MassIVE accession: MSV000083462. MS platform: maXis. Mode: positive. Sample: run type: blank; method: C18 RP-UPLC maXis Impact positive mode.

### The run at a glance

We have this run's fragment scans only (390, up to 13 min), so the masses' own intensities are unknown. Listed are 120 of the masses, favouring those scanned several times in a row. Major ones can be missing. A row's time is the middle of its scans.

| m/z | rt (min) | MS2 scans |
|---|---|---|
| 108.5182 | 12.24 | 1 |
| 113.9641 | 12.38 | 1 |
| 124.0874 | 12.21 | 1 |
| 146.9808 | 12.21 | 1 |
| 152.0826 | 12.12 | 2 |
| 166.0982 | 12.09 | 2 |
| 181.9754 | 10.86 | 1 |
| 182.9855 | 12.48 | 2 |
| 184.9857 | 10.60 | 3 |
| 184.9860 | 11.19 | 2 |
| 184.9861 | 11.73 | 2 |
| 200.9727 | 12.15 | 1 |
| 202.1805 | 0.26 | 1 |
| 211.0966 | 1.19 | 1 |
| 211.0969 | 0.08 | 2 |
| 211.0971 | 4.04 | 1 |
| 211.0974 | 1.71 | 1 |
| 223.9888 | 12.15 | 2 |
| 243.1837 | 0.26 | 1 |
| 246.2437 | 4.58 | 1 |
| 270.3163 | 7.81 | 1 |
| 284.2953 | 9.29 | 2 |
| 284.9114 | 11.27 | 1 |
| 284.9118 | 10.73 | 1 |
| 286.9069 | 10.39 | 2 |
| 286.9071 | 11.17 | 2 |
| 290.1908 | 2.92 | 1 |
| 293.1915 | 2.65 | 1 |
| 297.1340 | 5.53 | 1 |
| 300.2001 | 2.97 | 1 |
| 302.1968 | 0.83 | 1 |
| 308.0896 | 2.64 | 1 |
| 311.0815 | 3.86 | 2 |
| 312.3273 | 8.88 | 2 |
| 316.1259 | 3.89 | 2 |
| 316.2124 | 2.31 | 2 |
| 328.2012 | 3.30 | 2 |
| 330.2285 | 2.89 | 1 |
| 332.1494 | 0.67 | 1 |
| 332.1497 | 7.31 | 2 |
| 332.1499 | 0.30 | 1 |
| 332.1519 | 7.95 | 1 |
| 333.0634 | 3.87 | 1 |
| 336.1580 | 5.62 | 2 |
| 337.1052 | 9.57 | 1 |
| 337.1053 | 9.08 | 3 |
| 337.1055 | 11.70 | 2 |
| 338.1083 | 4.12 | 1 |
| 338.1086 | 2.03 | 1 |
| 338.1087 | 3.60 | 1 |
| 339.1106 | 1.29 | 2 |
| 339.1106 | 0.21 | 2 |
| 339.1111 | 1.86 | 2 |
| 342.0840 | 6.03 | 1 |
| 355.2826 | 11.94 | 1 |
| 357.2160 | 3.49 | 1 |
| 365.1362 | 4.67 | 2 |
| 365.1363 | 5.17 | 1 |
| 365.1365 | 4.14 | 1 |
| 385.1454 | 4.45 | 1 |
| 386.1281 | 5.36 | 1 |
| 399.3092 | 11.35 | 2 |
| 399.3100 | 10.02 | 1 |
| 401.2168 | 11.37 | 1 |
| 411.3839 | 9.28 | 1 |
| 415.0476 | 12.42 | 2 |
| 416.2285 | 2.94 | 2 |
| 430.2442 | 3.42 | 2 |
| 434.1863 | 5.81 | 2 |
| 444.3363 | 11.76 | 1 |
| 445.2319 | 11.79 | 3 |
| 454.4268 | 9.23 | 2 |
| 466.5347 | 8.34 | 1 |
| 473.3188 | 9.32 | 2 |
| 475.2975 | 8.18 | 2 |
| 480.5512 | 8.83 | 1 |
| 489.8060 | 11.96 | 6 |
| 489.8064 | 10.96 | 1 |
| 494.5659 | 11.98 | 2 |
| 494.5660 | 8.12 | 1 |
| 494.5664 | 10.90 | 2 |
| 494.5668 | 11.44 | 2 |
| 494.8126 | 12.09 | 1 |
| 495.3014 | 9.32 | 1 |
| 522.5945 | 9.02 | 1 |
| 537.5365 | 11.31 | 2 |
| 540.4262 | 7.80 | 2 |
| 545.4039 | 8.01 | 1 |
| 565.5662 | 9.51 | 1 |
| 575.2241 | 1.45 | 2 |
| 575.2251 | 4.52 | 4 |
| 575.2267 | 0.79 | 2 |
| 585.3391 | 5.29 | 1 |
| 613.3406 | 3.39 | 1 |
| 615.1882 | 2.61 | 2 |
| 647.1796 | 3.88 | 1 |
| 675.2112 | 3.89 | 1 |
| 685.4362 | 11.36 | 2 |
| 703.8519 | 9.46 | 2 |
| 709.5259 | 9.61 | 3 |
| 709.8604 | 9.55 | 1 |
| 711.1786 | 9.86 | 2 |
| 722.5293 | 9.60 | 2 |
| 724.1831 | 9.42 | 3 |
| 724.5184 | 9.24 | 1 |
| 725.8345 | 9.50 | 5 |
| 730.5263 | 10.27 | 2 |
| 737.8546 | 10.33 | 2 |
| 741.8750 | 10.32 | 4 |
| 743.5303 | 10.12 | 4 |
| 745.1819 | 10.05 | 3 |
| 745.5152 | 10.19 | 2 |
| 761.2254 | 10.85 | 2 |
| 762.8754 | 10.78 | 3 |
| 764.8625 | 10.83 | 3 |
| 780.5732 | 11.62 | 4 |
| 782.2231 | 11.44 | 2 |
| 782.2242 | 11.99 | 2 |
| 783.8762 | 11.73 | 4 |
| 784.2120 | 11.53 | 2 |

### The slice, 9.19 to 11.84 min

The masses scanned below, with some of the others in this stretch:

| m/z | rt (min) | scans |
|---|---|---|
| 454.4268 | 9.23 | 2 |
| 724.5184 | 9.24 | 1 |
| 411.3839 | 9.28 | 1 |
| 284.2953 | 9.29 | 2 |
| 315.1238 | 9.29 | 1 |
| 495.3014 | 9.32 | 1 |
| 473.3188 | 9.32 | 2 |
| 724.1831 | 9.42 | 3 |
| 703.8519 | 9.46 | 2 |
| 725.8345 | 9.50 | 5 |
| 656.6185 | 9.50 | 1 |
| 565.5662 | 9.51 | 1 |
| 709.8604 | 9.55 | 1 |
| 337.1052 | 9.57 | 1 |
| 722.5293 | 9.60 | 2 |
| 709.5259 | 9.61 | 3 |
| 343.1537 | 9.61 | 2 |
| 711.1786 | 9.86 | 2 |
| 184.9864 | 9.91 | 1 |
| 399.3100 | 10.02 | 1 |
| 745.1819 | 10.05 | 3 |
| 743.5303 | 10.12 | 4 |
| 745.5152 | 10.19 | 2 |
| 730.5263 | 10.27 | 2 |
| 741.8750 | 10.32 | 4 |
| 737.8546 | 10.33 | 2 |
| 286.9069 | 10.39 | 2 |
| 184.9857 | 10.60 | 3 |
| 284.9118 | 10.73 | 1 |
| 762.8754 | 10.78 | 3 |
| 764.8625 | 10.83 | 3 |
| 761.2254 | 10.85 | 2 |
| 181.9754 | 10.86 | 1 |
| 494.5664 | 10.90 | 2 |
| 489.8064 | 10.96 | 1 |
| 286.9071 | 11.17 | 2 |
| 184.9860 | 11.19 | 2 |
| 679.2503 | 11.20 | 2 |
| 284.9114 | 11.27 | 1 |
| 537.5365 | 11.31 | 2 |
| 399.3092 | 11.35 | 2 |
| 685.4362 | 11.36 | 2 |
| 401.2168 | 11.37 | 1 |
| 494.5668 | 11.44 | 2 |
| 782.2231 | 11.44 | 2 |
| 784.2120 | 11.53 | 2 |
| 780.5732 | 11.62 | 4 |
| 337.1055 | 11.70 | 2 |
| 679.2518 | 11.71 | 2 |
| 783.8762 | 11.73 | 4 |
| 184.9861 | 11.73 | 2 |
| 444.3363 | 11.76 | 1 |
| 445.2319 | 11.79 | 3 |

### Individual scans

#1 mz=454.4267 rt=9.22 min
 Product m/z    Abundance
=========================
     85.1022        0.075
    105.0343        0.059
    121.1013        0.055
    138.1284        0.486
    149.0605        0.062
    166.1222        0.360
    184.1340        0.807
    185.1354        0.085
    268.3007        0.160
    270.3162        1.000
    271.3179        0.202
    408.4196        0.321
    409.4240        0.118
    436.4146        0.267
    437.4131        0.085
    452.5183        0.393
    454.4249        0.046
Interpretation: [M+H]+ of C28H55NO3; a weak lead is 10-(octadecylamino)-10-oxodecanoic acid, CCCCCCCCCCCCCCCCCCNC(=O)CCCCCCCCC(=O)O or something close to it. A better scan would help confirm this. Confidence 0.63.
Peak formulas, by exact mass: 85.1022 C6H13+ | 105.0343 C7H5O+ | 121.1013 C9H13+ | 138.1284 C9H16N+ | 166.1222 C10H16NO+ | 184.1340 C10H18NO2+ | 268.3007 C18H38N+ | 270.3162 C18H40N+ | 408.4196 C27H54NO+ | 436.4146 C28H54NO2+ | 454.4249 precursor

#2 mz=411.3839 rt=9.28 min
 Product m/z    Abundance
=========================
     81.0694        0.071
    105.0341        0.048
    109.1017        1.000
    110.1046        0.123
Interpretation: Ion C26H51O3+, likely [M+H]+ of C26H50O3; structure open. A better scan would help confirm this. Confidence 0.88.
Peak formulas, by exact mass: 81.0694 C6H9+ | 109.1017 C8H13+

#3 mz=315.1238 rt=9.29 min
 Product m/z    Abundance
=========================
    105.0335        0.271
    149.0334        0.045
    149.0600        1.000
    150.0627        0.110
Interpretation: [M+H]+ of C18H18O5; probably Diethylene glycol dibenzoate, O=C(OCCOCCOC(=O)c1ccccc1)c1ccccc1 or a near isomer. Confidence 0.89.
Peak formulas, by exact mass: 105.0335 C7H5O+ | 149.0600 C9H9O2+
Candidates for C18H18O5 [M+H]+, with the chance of each: 42% Diethylene glycol dibenzoate, O=C(OCCOCCOC(=O)c1ccccc1)c1ccccc1 | 58% other

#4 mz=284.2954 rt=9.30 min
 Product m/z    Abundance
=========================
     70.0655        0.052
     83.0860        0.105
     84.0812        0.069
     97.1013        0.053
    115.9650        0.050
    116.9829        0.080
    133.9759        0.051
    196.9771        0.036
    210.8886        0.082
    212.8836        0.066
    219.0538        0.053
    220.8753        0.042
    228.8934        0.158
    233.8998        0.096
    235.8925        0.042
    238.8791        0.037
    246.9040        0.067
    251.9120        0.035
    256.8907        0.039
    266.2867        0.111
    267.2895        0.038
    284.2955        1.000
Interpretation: Best ion formula, uncertain: C18H38NO+.

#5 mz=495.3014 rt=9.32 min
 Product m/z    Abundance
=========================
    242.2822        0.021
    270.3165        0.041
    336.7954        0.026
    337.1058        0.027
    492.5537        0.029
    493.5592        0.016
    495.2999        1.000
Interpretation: Composition C29H45NaO3P+; not identified further. This ion alone may not settle the call.

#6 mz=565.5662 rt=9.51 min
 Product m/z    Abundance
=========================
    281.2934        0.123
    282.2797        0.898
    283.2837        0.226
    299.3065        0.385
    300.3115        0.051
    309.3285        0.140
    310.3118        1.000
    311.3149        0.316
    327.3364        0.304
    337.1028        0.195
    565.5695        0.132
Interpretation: [M+H]+ of C36H72N2O2; probably N-[2-(hexadecanoylamino)ethyl]octadecanamide, CCCCCCCCCCCCCCCCCC(=O)NCCNC(=O)CCCCCCCCCCCCCCC or a near isomer. Confidence 0.73.
Peak formulas, by exact mass: 281.2934 C18H37N2+ | 282.2797 C18H36NO+ | 299.3065 C18H39N2O+ | 309.3285 C20H41N2+ | 310.3118 C20H40NO+ | 327.3364 C20H43N2O+ | 565.5695 precursor

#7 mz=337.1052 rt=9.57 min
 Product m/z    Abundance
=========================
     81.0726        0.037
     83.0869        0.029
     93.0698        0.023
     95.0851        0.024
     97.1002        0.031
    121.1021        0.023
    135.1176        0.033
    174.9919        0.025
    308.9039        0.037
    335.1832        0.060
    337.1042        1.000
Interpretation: Best ion formula, uncertain: C18H18NaO5+. A better scan would help confirm this. Confidence 0.70.
Peak formulas, by exact mass: 83.0869 C6H11+ | 93.0698 C7H9+ | 97.1002 C7H13+ | 121.1021 C9H13+ | 135.1176 C10H15+ | 337.1042 precursor

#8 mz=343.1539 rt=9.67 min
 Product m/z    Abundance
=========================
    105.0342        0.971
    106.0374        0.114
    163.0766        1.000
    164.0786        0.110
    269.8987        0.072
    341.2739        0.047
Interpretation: Tentatively Di(propylene glycol) dibenzoate, CC(COCC(C)OC(=O)c1ccccc1)OC(=O)c1ccccc1 (C20H22O5, [M+H]+). Confidence 0.61.
Peak formulas, by exact mass: 105.0342 C7H5O+ | 163.0766 C10H11O2+
Candidates for C20H22O5 [M+H]+, with the chance of each: 61% Di(propylene glycol) dibenzoate, CC(COCC(C)OC(=O)c1ccccc1)OC(=O)c1ccccc1 | 11% 2-(2-benzoyloxypropoxy)propyl benzoate, CC(COC(=O)c1ccccc1)OCC(C)OC(=O)c1ccccc1 | 10% 3-(3-benzoyloxypropoxy)propyl benzoate, O=C(OCCCOCCCOC(=O)c1ccccc1)c1ccccc1 | 9% 2-(1-benzoyloxypropan-2-yloxy)propyl benzoate, CC(COC(=O)c1ccccc1)OC(C)COC(=O)c1ccccc1 | 9% other

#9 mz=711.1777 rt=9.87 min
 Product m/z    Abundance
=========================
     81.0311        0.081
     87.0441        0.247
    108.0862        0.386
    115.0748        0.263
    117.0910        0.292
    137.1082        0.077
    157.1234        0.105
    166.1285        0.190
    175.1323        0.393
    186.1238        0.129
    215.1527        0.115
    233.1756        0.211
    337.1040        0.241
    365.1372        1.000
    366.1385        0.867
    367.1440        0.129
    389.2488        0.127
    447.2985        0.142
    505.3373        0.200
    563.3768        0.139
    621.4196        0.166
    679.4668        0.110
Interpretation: Low-mass fragments fit 137.1082 C8H13N2+, 87.0441 C4H7O2+. No formula scored well. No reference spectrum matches.

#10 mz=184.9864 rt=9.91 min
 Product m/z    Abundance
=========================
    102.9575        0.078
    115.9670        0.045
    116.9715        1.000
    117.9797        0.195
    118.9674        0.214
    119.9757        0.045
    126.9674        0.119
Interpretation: Reads as inorganic or metal-containing ion. Confidence 0.80.

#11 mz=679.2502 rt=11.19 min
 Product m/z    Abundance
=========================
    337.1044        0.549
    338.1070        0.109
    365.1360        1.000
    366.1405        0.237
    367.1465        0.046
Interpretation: Formula candidates: C33H44O13P+ 0.17; C29H43O18+ 0.09. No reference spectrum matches.

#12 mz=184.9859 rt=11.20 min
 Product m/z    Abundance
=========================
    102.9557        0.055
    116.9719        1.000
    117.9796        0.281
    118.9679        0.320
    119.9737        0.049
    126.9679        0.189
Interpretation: Reads as inorganic or metal-containing ion. Confidence 0.80.

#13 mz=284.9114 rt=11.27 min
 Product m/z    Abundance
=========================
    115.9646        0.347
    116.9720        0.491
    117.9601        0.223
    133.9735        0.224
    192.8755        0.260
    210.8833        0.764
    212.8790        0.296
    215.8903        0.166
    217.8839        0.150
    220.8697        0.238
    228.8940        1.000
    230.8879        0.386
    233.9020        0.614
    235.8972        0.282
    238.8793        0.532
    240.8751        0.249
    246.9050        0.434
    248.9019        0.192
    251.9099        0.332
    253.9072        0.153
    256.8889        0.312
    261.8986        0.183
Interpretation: Reads as inorganic or metal-containing ion. Confidence 0.80.

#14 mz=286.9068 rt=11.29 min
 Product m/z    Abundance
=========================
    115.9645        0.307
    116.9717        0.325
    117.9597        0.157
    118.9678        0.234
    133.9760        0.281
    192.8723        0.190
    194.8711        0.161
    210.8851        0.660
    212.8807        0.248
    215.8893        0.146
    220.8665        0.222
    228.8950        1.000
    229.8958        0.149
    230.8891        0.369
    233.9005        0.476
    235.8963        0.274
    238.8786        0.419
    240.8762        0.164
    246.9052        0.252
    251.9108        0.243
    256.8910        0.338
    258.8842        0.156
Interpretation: Reads as inorganic or metal-containing ion. Confidence 0.80.

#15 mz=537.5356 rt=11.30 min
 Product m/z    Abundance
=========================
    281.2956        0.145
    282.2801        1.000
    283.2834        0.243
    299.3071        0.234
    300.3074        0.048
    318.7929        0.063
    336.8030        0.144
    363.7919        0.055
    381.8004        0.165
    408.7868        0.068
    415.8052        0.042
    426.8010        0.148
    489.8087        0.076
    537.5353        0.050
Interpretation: [M+H]+ of C34H68N2O2; a weak lead is N-[2-(hexadecanoylamino)ethyl]hexadecanamide, CCCCCCCCCCCCCCCC(=O)NCCNC(=O)CCCCCCCCCCCCCCC or something close to it. Confidence 0.66.
Peak formulas, by exact mass: 281.2956 C18H37N2+ | 282.2801 C18H36NO+ | 299.3071 C18H39N2O+ | 537.5353 precursor

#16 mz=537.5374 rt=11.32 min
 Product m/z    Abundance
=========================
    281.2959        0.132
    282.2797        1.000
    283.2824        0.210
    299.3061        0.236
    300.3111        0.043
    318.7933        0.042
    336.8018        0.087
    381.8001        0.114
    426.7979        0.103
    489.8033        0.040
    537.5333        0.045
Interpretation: [M+H]+ of C34H68N2O2; a weak lead is N-[2-(hexadecanoylamino)ethyl]hexadecanamide, CCCCCCCCCCCCCCCC(=O)NCCNC(=O)CCCCCCCCCCCCCCC or something close to it. Confidence 0.66. Class: Fatty Acyls.
Peak formulas, by exact mass: 281.2959 C18H37N2+ | 282.2797 C18H36NO+ | 299.3061 C18H39N2O+ | 537.5333 precursor

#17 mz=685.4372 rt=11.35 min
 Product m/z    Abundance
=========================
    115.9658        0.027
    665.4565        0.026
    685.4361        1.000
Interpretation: [M+Na]+ of C42H63O4P, probably Tris(2,4-di-tert-butylphenyl)phosphate, CC(C)(C)c1ccc(OP(=O)(Oc2ccc(C(C)(C)C)cc2C(C)(C)C)Oc2ccc(C(C)(C)C)cc2C(C)(C)C)c(C(C)(C)C)c1. This ion alone may not settle the call. Confidence 0.75.

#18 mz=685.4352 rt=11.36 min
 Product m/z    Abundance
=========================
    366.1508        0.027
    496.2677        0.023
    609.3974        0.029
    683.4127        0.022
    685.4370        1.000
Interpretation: Best ion formula, uncertain: C42H63NaO4P+. This ion alone may not settle the call.

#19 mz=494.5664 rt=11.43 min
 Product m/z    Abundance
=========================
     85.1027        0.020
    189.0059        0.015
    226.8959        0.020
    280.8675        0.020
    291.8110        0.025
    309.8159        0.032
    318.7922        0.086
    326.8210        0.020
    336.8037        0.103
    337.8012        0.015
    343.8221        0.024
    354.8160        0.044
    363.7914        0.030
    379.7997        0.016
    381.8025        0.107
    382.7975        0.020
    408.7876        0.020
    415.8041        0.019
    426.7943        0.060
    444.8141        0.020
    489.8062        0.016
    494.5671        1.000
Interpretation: Reads as inorganic or metal-containing ion. A better scan would help confirm this. Confidence 0.67.

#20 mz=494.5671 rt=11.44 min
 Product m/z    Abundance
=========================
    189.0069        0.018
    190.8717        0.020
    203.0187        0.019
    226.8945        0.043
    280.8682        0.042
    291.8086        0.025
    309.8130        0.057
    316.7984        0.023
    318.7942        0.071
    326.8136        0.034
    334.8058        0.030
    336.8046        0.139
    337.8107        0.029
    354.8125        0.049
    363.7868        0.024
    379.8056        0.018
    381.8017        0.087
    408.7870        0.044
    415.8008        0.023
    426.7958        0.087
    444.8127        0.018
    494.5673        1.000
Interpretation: Reads as inorganic or metal-containing ion. Confidence 0.80.

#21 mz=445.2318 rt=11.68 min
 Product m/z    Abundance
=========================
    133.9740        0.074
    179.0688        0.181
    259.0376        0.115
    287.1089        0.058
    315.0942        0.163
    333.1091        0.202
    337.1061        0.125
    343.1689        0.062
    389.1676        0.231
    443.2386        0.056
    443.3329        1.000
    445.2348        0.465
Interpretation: Best ion formula, uncertain: C20H39NaO7P+.

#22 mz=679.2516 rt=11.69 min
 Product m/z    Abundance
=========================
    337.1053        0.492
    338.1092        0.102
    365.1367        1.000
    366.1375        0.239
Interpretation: Formula candidates: C40H39O10+ 0.15. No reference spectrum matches.

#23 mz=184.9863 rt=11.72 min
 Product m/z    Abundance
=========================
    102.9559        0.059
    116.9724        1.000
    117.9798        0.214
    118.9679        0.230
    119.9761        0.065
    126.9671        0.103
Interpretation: Reads as inorganic or metal-containing ion. Confidence 0.80.

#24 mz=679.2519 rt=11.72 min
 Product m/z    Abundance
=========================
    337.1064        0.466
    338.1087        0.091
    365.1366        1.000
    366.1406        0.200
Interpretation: Formula candidates: C40H39O10+ 0.15. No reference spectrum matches.

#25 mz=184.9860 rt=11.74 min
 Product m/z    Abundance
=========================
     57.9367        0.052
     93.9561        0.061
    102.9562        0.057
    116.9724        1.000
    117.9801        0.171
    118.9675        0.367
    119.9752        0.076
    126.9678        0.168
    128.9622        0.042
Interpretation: Reads as inorganic or metal-containing ion. Confidence 0.80.

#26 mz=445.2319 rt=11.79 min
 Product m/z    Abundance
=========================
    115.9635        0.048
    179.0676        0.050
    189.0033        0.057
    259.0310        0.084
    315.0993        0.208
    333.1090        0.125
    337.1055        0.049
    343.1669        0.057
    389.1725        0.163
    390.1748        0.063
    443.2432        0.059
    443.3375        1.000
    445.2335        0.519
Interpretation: Best ion formula, uncertain: C20H39NaO7P+.

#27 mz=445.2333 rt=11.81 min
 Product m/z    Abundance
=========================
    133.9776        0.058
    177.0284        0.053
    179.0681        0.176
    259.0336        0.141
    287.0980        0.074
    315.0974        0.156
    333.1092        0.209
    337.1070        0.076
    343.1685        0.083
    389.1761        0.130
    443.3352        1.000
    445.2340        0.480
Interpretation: Best ion formula, uncertain: C20H39NaO7P+.

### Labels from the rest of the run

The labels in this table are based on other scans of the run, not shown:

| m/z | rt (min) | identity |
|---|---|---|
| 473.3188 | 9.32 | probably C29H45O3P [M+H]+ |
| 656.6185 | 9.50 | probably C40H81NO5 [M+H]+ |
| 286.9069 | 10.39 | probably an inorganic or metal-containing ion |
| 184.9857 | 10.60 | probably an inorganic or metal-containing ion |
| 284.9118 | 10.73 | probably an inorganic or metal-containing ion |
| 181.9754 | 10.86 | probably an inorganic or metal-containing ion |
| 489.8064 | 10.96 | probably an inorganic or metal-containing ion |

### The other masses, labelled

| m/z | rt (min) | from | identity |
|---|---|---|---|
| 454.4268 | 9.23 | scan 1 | tentatively 10-(octadecylamino)-10-oxodecanoic acid or an isomer, C28H55NO3 [M+H]+, usually a lab contaminant |
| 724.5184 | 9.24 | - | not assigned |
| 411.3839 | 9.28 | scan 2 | probably C26H50O3 [M+H]+ |
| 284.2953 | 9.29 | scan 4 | tentatively C18H38NO+ |
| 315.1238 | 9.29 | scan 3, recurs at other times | likely Diethylene glycol dibenzoate or an isomer, C18H18O5 [M+H]+, usually a lab contaminant (perhaps background, or a peak's tail) |
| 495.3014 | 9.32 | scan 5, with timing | probably [M+Na]+ of the molecule that gives 473.3188 (C29H45O3P) |
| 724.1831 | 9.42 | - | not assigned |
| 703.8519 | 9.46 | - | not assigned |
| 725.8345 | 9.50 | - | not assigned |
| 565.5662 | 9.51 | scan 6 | likely N-[2-(hexadecanoylamino)ethyl]octadecanamide or an isomer, C36H72N2O2 [M+H]+, usually a lab contaminant |
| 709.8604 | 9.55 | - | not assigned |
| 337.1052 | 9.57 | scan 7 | tentatively C18H18NaO5+ |
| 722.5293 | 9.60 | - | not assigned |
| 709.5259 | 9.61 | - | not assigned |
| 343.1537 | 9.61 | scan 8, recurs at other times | tentatively Di(propylene glycol) dibenzoate, C20H22O5 [M+H]+, usually a lab contaminant (perhaps background, or a peak's tail) |
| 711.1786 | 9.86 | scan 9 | not assigned |
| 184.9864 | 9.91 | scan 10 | probably an inorganic or metal-containing ion |
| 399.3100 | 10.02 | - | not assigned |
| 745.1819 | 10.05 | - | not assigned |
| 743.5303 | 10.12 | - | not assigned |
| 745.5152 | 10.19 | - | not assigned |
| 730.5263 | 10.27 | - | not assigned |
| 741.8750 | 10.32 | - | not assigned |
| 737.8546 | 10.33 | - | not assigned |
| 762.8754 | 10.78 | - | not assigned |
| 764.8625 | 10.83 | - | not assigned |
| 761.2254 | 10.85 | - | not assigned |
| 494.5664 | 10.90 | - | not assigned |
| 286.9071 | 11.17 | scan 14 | probably an inorganic or metal-containing ion |
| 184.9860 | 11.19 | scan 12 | probably an inorganic or metal-containing ion |
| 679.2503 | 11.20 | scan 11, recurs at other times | not assigned (perhaps background, or a peak's tail) |
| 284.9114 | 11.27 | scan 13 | probably an inorganic or metal-containing ion |
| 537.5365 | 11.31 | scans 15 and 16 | tentatively N-[2-(hexadecanoylamino)ethyl]hexadecanamide or an isomer, C34H68N2O2 [M+H]+, usually a lab contaminant |
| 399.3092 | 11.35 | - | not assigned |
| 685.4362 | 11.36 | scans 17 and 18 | likely Tris(2,4-di-tert-butylphenyl)phosphate, C42H63O4P [M+Na]+, usually a lab contaminant |
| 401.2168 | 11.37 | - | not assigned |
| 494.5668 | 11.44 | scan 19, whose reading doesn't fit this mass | not assigned |
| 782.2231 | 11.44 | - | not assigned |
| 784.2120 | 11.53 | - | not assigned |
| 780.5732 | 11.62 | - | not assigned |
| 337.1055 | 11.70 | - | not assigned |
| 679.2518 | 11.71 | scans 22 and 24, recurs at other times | not assigned (perhaps background, or a peak's tail) |
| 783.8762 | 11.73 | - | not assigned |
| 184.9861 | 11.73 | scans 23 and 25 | probably an inorganic or metal-containing ion |
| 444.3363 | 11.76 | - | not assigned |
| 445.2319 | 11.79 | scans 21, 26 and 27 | tentatively C20H39NaO7P+ |

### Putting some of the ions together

- At 9.32 min, 2 masses probably come from one molecule, C29H45O3P: 473.3188 [M+H]+ and 495.3014 [M+Na]+.